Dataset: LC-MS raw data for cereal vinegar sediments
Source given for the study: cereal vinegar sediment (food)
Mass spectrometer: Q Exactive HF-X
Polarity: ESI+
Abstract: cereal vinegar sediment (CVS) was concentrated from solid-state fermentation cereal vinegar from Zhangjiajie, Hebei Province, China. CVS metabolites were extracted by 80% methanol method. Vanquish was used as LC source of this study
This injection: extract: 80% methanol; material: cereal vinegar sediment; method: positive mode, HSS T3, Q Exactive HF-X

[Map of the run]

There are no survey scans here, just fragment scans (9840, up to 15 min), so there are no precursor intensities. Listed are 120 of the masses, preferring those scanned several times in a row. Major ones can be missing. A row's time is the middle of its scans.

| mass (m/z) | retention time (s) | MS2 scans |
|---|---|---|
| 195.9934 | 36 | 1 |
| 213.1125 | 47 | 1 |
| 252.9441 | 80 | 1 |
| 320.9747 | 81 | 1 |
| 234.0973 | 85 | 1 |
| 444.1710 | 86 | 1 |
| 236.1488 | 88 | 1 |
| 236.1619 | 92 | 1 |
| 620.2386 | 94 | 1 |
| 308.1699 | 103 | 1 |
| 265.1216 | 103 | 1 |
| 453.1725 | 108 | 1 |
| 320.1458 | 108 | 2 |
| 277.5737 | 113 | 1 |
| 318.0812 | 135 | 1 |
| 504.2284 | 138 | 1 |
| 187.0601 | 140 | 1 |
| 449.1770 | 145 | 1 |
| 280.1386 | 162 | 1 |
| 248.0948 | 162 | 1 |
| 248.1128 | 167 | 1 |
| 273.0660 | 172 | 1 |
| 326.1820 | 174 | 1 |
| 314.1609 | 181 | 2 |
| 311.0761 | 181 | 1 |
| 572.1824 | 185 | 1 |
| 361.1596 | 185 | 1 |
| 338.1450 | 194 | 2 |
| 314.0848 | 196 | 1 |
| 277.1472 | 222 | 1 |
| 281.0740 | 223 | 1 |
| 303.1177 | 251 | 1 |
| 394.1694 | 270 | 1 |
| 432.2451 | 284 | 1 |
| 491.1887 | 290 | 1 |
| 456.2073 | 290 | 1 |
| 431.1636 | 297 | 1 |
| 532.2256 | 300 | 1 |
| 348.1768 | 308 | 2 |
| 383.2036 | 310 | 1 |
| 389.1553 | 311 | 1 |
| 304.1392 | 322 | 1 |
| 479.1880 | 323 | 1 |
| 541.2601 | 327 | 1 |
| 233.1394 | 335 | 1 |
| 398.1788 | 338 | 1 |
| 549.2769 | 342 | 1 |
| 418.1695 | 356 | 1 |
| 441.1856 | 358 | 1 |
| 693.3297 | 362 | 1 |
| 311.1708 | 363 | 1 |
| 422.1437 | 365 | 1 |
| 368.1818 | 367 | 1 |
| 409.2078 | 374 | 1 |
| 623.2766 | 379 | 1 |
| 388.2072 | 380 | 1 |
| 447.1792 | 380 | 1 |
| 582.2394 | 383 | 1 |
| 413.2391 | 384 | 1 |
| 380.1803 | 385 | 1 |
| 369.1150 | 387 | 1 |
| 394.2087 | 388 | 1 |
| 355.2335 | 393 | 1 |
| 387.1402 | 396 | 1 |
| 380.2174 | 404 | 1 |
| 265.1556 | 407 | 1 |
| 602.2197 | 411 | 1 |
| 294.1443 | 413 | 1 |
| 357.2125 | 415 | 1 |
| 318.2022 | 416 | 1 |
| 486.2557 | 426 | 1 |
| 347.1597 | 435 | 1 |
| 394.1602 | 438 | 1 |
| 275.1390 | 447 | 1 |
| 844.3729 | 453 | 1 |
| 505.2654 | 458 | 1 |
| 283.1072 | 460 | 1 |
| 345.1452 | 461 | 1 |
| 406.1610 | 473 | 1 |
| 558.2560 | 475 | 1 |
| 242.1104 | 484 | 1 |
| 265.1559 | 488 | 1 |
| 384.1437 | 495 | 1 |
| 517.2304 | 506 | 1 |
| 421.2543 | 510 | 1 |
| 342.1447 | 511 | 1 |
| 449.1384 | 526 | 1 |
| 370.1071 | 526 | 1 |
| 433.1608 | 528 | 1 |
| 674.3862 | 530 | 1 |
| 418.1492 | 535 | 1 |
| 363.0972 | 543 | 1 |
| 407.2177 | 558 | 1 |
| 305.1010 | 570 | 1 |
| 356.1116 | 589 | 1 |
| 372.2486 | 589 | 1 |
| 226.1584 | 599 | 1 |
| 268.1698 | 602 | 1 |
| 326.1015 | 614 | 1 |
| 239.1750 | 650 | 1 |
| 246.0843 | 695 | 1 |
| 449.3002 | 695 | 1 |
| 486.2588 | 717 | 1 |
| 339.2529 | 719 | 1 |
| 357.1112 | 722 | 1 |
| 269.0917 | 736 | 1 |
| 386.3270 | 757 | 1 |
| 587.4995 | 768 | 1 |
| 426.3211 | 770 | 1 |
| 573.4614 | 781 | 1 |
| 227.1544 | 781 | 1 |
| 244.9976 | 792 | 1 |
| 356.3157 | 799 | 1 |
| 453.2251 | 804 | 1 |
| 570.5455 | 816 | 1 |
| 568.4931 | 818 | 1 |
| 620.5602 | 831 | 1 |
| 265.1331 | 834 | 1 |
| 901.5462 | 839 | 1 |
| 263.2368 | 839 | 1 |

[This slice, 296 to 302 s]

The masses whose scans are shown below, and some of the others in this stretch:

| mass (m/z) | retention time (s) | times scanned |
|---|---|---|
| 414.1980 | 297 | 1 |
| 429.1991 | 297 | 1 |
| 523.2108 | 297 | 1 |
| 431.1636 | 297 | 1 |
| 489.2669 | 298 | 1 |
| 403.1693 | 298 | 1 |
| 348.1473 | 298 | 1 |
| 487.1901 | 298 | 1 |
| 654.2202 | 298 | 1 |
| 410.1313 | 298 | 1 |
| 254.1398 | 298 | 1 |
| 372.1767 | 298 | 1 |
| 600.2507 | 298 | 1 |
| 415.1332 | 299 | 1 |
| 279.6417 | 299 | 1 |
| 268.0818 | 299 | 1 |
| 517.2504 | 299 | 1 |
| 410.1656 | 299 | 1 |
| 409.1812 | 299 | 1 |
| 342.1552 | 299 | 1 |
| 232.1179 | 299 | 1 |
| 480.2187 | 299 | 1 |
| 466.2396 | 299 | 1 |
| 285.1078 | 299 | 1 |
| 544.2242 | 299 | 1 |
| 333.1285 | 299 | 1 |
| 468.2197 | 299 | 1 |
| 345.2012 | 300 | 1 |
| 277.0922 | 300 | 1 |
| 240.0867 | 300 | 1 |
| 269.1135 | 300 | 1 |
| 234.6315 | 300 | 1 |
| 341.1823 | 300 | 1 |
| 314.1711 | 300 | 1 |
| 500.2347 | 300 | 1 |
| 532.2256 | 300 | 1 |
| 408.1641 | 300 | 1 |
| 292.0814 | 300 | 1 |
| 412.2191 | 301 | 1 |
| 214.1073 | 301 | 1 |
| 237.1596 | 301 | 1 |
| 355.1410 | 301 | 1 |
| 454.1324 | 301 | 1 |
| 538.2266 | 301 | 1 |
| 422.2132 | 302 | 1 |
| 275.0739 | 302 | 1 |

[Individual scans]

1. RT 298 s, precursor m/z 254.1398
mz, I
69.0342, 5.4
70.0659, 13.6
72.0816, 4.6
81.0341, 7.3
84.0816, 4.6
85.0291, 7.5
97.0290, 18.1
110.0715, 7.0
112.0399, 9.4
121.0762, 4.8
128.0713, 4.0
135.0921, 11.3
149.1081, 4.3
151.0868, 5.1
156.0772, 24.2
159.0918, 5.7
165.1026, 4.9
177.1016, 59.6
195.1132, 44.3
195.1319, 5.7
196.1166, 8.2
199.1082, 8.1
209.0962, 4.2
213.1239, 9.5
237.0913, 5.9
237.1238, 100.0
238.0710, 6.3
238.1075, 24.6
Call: By mass alone: 135.0921 C8H11N2+, 112.0399 C5H6NO2+, 110.0715 C5H8N3+, 97.0290 C5H5O2+, 85.0291 C4H5O2+, 81.0341 C5H5O+, 70.0659 C4H8N+, 69.0342 C4H5O+. Formula: undetermined. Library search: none.

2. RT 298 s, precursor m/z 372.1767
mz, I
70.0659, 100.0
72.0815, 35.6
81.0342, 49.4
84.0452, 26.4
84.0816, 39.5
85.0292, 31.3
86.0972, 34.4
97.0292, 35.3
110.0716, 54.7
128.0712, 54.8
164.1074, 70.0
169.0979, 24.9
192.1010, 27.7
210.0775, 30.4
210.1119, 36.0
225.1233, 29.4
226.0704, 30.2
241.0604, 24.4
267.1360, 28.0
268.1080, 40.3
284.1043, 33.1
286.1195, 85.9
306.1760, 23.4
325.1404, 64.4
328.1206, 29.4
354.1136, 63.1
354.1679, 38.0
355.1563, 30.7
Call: Losses from the precursor: H2O to 354.1679, C8H13NO5 to 169.0979. Ranked ion formulas (unconfirmed): C16H26N3O7+ 0.79. Top candidate: [M+H]+ of C16H25N3O7. If C16H26N3O7+: fragment formulas: 354.1679 C16H24N3O6+, 325.1404 C15H21N2O6+, 286.1195 C15H16N3O3+, 284.1043 C15H14N3O3+, 267.1360 C13H19N2O4+, 210.0775 C10H12NO4+, 169.0979 C8H13N2O2+, 164.1074 C10H14NO+, 128.0712 C6H10NO2+, 110.0716 C5H8N3+, 97.0292 C5H5O2+, 86.0972 C5H12N+, 85.0292 C4H5O2+, 84.0816 C5H10N+, 84.0452 C4H6NO+, 81.0342 C5H5O+, 72.0815 C4H10N+, 70.0659 C4H8N+. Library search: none.

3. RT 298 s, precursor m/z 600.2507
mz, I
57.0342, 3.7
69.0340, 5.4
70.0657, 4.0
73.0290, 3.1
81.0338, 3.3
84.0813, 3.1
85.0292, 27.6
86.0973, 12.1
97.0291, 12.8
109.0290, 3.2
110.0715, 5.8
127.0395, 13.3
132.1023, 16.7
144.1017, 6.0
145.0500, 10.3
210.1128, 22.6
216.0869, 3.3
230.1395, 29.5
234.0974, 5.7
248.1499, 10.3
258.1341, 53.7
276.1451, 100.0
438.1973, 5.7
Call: The ion is C24H42NO16+. Estimated probability 0.99.
Peaks: 69.0340 C4H5O+; 70.0657 C4H8N+; 85.0292 C4H5O2+; 86.0973 C5H12N+; 97.0291 C5H5O2+; 127.0395 C6H7O3+; 132.1023 C6H14NO2+; 144.1017 C7H14NO2+; 145.0500 C6H9O4+; 210.1128 C11H16NO3+; 230.1395 C11H20NO4+; 234.0974 C9H16NO6+; 248.1499 C11H22NO5+; 258.1341 C12H20NO5+; 276.1451 C12H22NO6+

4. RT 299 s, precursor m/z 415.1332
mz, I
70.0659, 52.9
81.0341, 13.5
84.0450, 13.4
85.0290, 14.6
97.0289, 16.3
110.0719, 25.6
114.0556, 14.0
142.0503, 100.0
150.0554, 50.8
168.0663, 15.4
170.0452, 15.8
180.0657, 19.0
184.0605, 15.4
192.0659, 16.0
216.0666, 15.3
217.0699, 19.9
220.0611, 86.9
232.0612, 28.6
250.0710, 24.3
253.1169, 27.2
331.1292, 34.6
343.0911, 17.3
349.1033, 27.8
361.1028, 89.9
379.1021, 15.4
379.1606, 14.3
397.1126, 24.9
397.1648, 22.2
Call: Losses from the precursor: 3 H2O to 361.1028. By mass alone: 168.0663 C8H10NO3+, 142.0503 C6H8NO3+, 114.0556 C5H8NO2+, 110.0719 C5H8N3+, 97.0289 C5H5O2+, 85.0290 C4H5O2+, 84.0450 C4H6NO+, 81.0341 C5H5O+, 70.0659 C4H8N+. Formula: undetermined. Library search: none.

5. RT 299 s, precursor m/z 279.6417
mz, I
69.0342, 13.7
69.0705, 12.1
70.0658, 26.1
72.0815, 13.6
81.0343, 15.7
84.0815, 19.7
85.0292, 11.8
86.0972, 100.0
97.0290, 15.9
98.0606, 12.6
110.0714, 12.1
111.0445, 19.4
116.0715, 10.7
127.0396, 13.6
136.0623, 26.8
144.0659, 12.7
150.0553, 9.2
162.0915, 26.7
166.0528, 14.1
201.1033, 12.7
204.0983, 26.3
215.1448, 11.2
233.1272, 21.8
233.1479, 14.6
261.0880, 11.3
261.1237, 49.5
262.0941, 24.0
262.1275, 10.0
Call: By mass alone: 72.0815 C4H10N+, 70.0658 C4H8N+, 69.0705 C5H9+, 69.0342 C4H5O+. Formula: undetermined. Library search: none.

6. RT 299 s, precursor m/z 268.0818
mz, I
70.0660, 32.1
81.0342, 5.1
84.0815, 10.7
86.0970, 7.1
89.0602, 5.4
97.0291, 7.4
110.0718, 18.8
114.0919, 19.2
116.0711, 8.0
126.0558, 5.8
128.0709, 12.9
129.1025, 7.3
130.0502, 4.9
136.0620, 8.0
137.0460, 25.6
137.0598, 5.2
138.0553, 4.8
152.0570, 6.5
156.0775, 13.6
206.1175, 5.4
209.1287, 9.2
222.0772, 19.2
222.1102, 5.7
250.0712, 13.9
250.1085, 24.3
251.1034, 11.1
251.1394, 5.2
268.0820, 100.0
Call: The ion is C12H14NO6+. This ion alone may not settle the call. Estimated probability 0.95.
Peaks: 70.0660 C4H8N+; 81.0342 C5H5O+; 84.0815 C5H10N+; 89.0602 C4H9O2+; 97.0291 C5H5O2+; 116.0711 C5H10NO2+; 126.0558 C6H8NO2+; 128.0709 C6H10NO2+; 130.0502 C5H8NO3+; 136.0620 C4H10NO4+; 137.0460 C4H9O5+; 137.0598 C8H9O2+; 138.0553 C7H8NO2+; 152.0570 C4H10NO5+; 222.0772 C11H12NO4+ (loss of CH2O2); 250.0712 C12H12NO5+ (loss of H2O); 268.0820 C12H14NO6+ (precursor)

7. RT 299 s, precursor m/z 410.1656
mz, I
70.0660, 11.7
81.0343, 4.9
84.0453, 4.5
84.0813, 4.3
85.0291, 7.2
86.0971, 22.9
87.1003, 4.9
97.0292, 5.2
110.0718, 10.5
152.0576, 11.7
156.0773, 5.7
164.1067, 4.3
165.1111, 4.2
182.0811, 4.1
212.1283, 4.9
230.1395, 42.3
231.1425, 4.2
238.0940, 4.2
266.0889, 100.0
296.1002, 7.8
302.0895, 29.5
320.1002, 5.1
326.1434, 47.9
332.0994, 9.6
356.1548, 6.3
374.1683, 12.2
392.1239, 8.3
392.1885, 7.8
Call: By mass alone: 156.0773 C6H10N3O2+, 110.0718 C5H8N3+, 97.0292 C5H5O2+, 86.0971 C5H12N+, 85.0291 C4H5O2+, 70.0660 C4H8N+. Formula: undetermined. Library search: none.

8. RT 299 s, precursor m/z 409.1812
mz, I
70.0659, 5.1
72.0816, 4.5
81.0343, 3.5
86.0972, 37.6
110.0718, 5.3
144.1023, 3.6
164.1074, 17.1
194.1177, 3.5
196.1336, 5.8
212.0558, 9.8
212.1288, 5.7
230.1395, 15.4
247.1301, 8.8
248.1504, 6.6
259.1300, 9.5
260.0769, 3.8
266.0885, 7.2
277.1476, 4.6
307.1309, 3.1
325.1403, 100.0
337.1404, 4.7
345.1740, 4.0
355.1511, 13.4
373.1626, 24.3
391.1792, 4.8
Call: Ion C16H29N2O10+, likely [M+H]+ of C16H28N2O10; structure open. Estimated probability 0.96. Likely class: Carboxylic acids and derivatives.
Peaks: 70.0659 C4H8N+; 72.0816 C4H10N+; 86.0972 C5H12N+; 164.1074 C10H14NO+; 196.1336 C11H18NO2+; 212.0558 C9H10NO5+; 212.1288 C11H18NO3+; 230.1395 C11H20NO4+; 247.1301 C10H19N2O5+; 248.1504 C11H22NO5+; 259.1300 C11H19N2O5+; 266.0885 C9H16NO8+; 325.1403 C15H21N2O6+; 337.1404 C16H21N2O6+; 355.1511 C16H23N2O7+ (loss of 3 H2O); 373.1626 C16H25N2O8+ (loss of 2 H2O)

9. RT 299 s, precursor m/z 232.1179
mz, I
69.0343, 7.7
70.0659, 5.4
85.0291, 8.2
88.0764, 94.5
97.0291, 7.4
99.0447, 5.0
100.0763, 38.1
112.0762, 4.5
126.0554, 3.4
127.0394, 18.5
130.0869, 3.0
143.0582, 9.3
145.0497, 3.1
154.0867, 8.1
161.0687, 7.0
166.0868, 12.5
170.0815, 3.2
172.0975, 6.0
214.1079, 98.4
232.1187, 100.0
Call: The ion is C10H18NO5+. Estimated probability 1.00.
Peaks: 69.0343 C4H5O+; 70.0659 C4H8N+; 85.0291 C4H5O2+; 88.0764 C4H10NO+; 97.0291 C5H5O2+; 99.0447 C5H7O2+; 100.0763 C5H10NO+; 112.0762 C6H10NO+; 127.0394 C6H7O3+; 154.0867 C8H12NO2+ (loss of C2H6O3); 166.0868 C9H12NO2+; 172.0975 C8H14NO3+ (loss of C2H4O2); 214.1079 C10H16NO4+ (loss of H2O); 232.1187 C10H18NO5+ (precursor)

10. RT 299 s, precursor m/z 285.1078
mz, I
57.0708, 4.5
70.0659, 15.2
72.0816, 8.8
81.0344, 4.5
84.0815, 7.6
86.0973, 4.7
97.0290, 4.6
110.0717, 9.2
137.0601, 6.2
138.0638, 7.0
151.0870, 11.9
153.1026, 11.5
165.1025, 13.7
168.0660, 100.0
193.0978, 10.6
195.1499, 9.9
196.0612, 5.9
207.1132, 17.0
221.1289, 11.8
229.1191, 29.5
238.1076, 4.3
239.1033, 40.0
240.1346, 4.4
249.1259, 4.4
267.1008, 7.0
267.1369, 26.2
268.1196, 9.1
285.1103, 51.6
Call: The ion is C12H17N2O6+. Estimated probability 1.00.
Peaks: 57.0708 C4H9+; 70.0659 C4H8N+; 72.0816 C4H10N+; 81.0344 C5H5O+; 84.0815 C5H10N+; 86.0973 C5H12N+; 97.0290 C5H5O2+; 137.0601 C8H9O2+; 151.0870 C8H11N2O+; 153.1026 C8H13N2O+; 165.1025 C9H13N2O+; 168.0660 C8H10NO3+; 193.0978 C10H13N2O2+ (loss of C2H4O4); 196.0612 C9H10NO4+ (loss of C3H7NO2); 207.1132 C11H15N2O2+ (loss of CH2O4); 229.1191 C10H17N2O4+ (loss of C2O2); 239.1033 C11H15N2O4+ (loss of CH2O2); 285.1103 C12H17N2O6+ (precursor)

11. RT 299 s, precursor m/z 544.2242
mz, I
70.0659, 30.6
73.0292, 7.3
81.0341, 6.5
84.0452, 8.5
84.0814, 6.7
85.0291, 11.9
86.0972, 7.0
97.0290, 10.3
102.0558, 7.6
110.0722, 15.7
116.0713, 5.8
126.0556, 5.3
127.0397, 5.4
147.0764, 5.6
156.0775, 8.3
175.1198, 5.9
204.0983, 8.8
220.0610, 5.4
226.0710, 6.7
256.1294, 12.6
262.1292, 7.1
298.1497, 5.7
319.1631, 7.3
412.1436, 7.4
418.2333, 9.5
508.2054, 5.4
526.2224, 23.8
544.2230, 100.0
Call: Losses from the precursor: 2 H2O to 508.2054. By mass alone: 156.0775 C6H10N3O2+, 127.0397 C6H7O3+, 126.0556 C6H8NO2+, 116.0713 C5H10NO2+, 110.0722 C5H8N3+, 102.0558 C4H8NO2+, 97.0290 C5H5O2+, 86.0972 C5H12N+, 85.0291 C4H5O2+, 84.0814 C5H10N+, 84.0452 C4H6NO+, 81.0341 C5H5O+, 73.0292 C3H5O2+, 70.0659 C4H8N+. Formula: undetermined. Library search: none.

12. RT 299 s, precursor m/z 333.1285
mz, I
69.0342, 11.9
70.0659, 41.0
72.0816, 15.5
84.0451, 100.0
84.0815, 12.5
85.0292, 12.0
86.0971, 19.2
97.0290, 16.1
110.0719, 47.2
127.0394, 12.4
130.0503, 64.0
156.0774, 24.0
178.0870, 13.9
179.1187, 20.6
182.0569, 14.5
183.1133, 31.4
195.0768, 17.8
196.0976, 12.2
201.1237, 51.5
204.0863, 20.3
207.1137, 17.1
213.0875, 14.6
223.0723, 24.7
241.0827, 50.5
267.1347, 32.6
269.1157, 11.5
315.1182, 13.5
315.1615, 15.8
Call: Losses from the precursor: C5H7NO3 to 204.0863, C8H13NO5 to 130.0503. Ranked ion formulas (unconfirmed): C13H21N2O8+ 0.79. Top candidate: [M+H]+ of C13H20N2O8. If C13H21N2O8+: assigned ions: 241.0827 C10H13N2O5+, 223.0723 C10H11N2O4+, 213.0875 C9H13N2O4+, 207.1137 C11H15N2O2+, 201.1237 C9H17N2O3+, 196.0976 C10H14NO3+, 195.0768 C9H11N2O3+, 183.1133 C9H15N2O2+, 179.1187 C10H15N2O+, 178.0870 C10H12NO2+, 130.0503 C5H8NO3+, 127.0394 C6H7O3+, 97.0290 C5H5O2+, 86.0971 C5H12N+, 85.0292 C4H5O2+, 84.0815 C5H10N+, 84.0451 C4H6NO+, 72.0816 C4H10N+, 70.0659 C4H8N+, 69.0342 C4H5O+. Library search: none.

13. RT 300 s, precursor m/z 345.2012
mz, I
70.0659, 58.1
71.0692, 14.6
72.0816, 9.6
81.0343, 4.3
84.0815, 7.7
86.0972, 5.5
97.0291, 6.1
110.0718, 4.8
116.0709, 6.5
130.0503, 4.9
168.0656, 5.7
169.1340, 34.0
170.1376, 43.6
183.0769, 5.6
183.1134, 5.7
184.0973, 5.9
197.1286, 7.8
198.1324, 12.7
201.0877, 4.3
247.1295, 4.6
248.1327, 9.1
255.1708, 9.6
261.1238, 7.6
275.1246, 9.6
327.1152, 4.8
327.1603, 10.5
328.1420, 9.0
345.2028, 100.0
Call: By mass alone: 169.1340 C9H17N2O+, 130.0503 C5H8NO3+, 116.0709 C5H10NO2+, 110.0718 C5H8N3+, 97.0291 C5H5O2+, 86.0972 C5H12N+, 84.0815 C5H10N+, 81.0343 C5H5O+, 72.0816 C4H10N+, 70.0659 C4H8N+. Formula: undetermined. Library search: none.

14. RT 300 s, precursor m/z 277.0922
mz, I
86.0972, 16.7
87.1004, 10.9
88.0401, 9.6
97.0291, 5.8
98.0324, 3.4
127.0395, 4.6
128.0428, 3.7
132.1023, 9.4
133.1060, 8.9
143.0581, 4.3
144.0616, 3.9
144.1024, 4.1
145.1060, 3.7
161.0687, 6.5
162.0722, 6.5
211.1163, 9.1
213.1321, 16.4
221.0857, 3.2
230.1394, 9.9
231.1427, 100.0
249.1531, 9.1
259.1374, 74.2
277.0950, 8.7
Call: By mass alone: 97.0291 C5H5O2+, 88.0401 C3H6NO2+, 86.0972 C5H12N+. Formula: undetermined. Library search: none.

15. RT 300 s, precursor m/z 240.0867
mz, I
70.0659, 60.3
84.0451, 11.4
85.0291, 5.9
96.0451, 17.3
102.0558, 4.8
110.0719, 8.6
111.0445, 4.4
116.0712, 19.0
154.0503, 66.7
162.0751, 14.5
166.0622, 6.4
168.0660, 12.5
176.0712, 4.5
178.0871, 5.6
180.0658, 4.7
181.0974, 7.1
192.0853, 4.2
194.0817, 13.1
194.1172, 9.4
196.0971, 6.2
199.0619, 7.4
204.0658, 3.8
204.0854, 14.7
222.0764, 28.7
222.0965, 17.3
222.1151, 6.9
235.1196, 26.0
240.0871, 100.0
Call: Tentative composition C11H14NO5+. Estimated probability 0.84.
Peaks: 70.0659 C4H8N+; 84.0451 C4H6NO+; 85.0291 C4H5O2+; 96.0451 C5H6NO+; 102.0558 C4H8NO2+; 111.0445 C6H7O2+; 116.0712 C5H10NO2+; 154.0503 C7H8NO3+ (loss of C4H6O2); 168.0660 C8H10NO3+ (loss of C3H4O2); 176.0712 C10H10NO2+ (loss of CH2O2 + H2O); 178.0871 C10H12NO2+ (loss of CH2O3); 180.0658 C9H10NO3+ (loss of C2H4O2); 194.0817 C10H12NO3+ (loss of CH2O2); 196.0971 C10H14NO3+ (loss of CO2); 199.0619 C9H11O5+ (loss of C2H3N); 204.0658 C11H10NO3+ (loss of 2 H2O); 222.0764 C11H12NO4+ (loss of H2O); 240.0871 C11H14NO5+ (precursor)

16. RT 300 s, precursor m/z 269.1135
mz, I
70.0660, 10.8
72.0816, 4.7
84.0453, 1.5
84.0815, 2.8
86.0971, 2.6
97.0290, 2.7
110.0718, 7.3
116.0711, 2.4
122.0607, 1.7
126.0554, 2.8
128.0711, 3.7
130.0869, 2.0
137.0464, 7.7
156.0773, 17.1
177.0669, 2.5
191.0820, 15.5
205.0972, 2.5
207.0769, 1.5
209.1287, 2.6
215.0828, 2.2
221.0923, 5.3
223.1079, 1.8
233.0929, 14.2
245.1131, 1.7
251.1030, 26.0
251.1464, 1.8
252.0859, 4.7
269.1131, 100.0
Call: Tentative composition C12H17N2O5+. A better scan would help confirm this. Estimated probability 0.81.
Peaks: 70.0660 C4H8N+; 72.0816 C4H10N+; 84.0453 C4H6NO+; 84.0815 C5H10N+; 86.0971 C5H12N+; 97.0290 C5H5O2+; 116.0711 C5H10NO2+; 122.0607 C7H8NO+; 126.0554 C6H8NO2+; 128.0711 C6H10NO2+; 130.0869 C6H12NO2+; 177.0669 C9H9N2O2+ (loss of C3H8O3); 191.0820 C10H11N2O2+ (loss of C2H6O3); 205.0972 C11H13N2O2+ (loss of CH2O2 + H2O); 207.0769 C10H11N2O3+ (loss of C2H6O2); 215.0828 C12H11N2O2+ (loss of 3 H2O); 221.0923 C11H13N2O3+ (loss of CH4O2); 223.1079 C11H15N2O3+ (loss of CH2O2); 233.0929 C12H13N2O3+ (loss of 2 H2O); 251.1030 C12H15N2O4+ (loss of H2O); 269.1131 C12H17N2O5+ (precursor)

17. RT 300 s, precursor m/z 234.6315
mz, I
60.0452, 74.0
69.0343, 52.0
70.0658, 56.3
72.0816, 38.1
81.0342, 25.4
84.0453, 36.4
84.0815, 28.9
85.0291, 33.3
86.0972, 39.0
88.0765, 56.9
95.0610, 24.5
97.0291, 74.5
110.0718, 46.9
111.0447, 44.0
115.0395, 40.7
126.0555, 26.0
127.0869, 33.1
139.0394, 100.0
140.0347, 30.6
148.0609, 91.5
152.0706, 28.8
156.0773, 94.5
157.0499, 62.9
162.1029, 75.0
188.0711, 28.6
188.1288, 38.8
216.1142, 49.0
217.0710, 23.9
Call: Formula: undetermined. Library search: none.

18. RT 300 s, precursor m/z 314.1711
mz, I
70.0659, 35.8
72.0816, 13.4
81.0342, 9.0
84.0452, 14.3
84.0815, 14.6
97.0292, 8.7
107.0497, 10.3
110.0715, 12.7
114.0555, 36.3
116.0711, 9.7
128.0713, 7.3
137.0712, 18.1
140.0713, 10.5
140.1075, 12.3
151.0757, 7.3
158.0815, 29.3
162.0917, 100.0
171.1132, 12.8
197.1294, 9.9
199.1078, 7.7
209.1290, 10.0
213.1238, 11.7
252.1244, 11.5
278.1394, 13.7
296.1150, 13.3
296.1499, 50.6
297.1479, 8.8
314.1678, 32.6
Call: Ion C14H24N3O5+, likely [M+H]+ of C14H23N3O5; structure open. Estimated probability 0.88.
Peaks: 70.0659 C4H8N+; 72.0816 C4H10N+; 81.0342 C5H5O+; 84.0452 C4H6NO+; 84.0815 C5H10N+; 97.0292 C5H5O2+; 107.0497 C7H7O+; 110.0715 C5H8N3+; 114.0555 C5H8NO2+; 116.0711 C5H10NO2+; 128.0713 C6H10NO2+; 137.0712 C7H9N2O+; 140.0713 C7H10NO2+; 140.1075 C8H14NO+; 151.0757 C9H11O2+; 158.0815 C7H12NO3+; 162.0917 C10H12NO+; 171.1132 C8H15N2O2+; 197.1294 C10H17N2O2+; 199.1078 C9H15N2O3+; 209.1290 C11H17N2O2+; 213.1238 C10H17N2O3+; 252.1244 C13H18NO4+ (loss of CH6N2O)

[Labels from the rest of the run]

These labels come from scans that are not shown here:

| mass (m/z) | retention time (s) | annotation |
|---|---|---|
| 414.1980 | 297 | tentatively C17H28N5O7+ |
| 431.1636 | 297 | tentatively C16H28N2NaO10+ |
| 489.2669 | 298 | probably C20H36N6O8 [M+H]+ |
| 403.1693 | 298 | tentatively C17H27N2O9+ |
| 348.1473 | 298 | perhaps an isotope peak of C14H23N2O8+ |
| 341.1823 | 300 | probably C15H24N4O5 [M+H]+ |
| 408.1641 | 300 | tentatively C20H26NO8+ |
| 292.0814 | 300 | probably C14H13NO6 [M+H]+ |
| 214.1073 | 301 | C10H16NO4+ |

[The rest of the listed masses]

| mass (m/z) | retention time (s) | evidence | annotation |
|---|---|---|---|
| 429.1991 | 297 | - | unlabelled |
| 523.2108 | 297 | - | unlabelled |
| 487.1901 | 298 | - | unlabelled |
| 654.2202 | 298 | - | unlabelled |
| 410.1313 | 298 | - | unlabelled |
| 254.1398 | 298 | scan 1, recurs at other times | unlabelled (perhaps background, or a peak's tail) |
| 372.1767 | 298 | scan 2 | unlabelled |
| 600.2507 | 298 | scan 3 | C24H42NO16+ |
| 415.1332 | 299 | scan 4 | unlabelled |
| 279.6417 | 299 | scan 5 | unlabelled |
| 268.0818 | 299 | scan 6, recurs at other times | probably C12H14NO6+ (perhaps background, or a peak's tail) |
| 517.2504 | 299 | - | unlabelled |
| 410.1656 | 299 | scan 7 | unlabelled |
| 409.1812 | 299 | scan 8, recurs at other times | probably C16H28N2O10 [M+H]+ (perhaps background, or a peak's tail) |
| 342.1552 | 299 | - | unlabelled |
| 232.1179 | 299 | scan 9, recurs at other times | C10H18NO5+ (perhaps background, or a peak's tail) |
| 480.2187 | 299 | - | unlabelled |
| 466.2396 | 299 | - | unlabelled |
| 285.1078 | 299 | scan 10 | C12H17N2O6+ |
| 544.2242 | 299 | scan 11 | unlabelled |
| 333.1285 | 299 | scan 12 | unlabelled |
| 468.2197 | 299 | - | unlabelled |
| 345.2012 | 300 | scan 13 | unlabelled |
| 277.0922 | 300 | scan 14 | unlabelled |
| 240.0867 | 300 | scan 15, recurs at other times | tentatively C11H14NO5+ (perhaps background, or a peak's tail) |
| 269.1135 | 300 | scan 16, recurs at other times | tentatively C12H17N2O5+ (perhaps background, or a peak's tail) |
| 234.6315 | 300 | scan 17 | unlabelled |
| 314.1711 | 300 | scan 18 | probably C14H23N3O5 [M+H]+ |
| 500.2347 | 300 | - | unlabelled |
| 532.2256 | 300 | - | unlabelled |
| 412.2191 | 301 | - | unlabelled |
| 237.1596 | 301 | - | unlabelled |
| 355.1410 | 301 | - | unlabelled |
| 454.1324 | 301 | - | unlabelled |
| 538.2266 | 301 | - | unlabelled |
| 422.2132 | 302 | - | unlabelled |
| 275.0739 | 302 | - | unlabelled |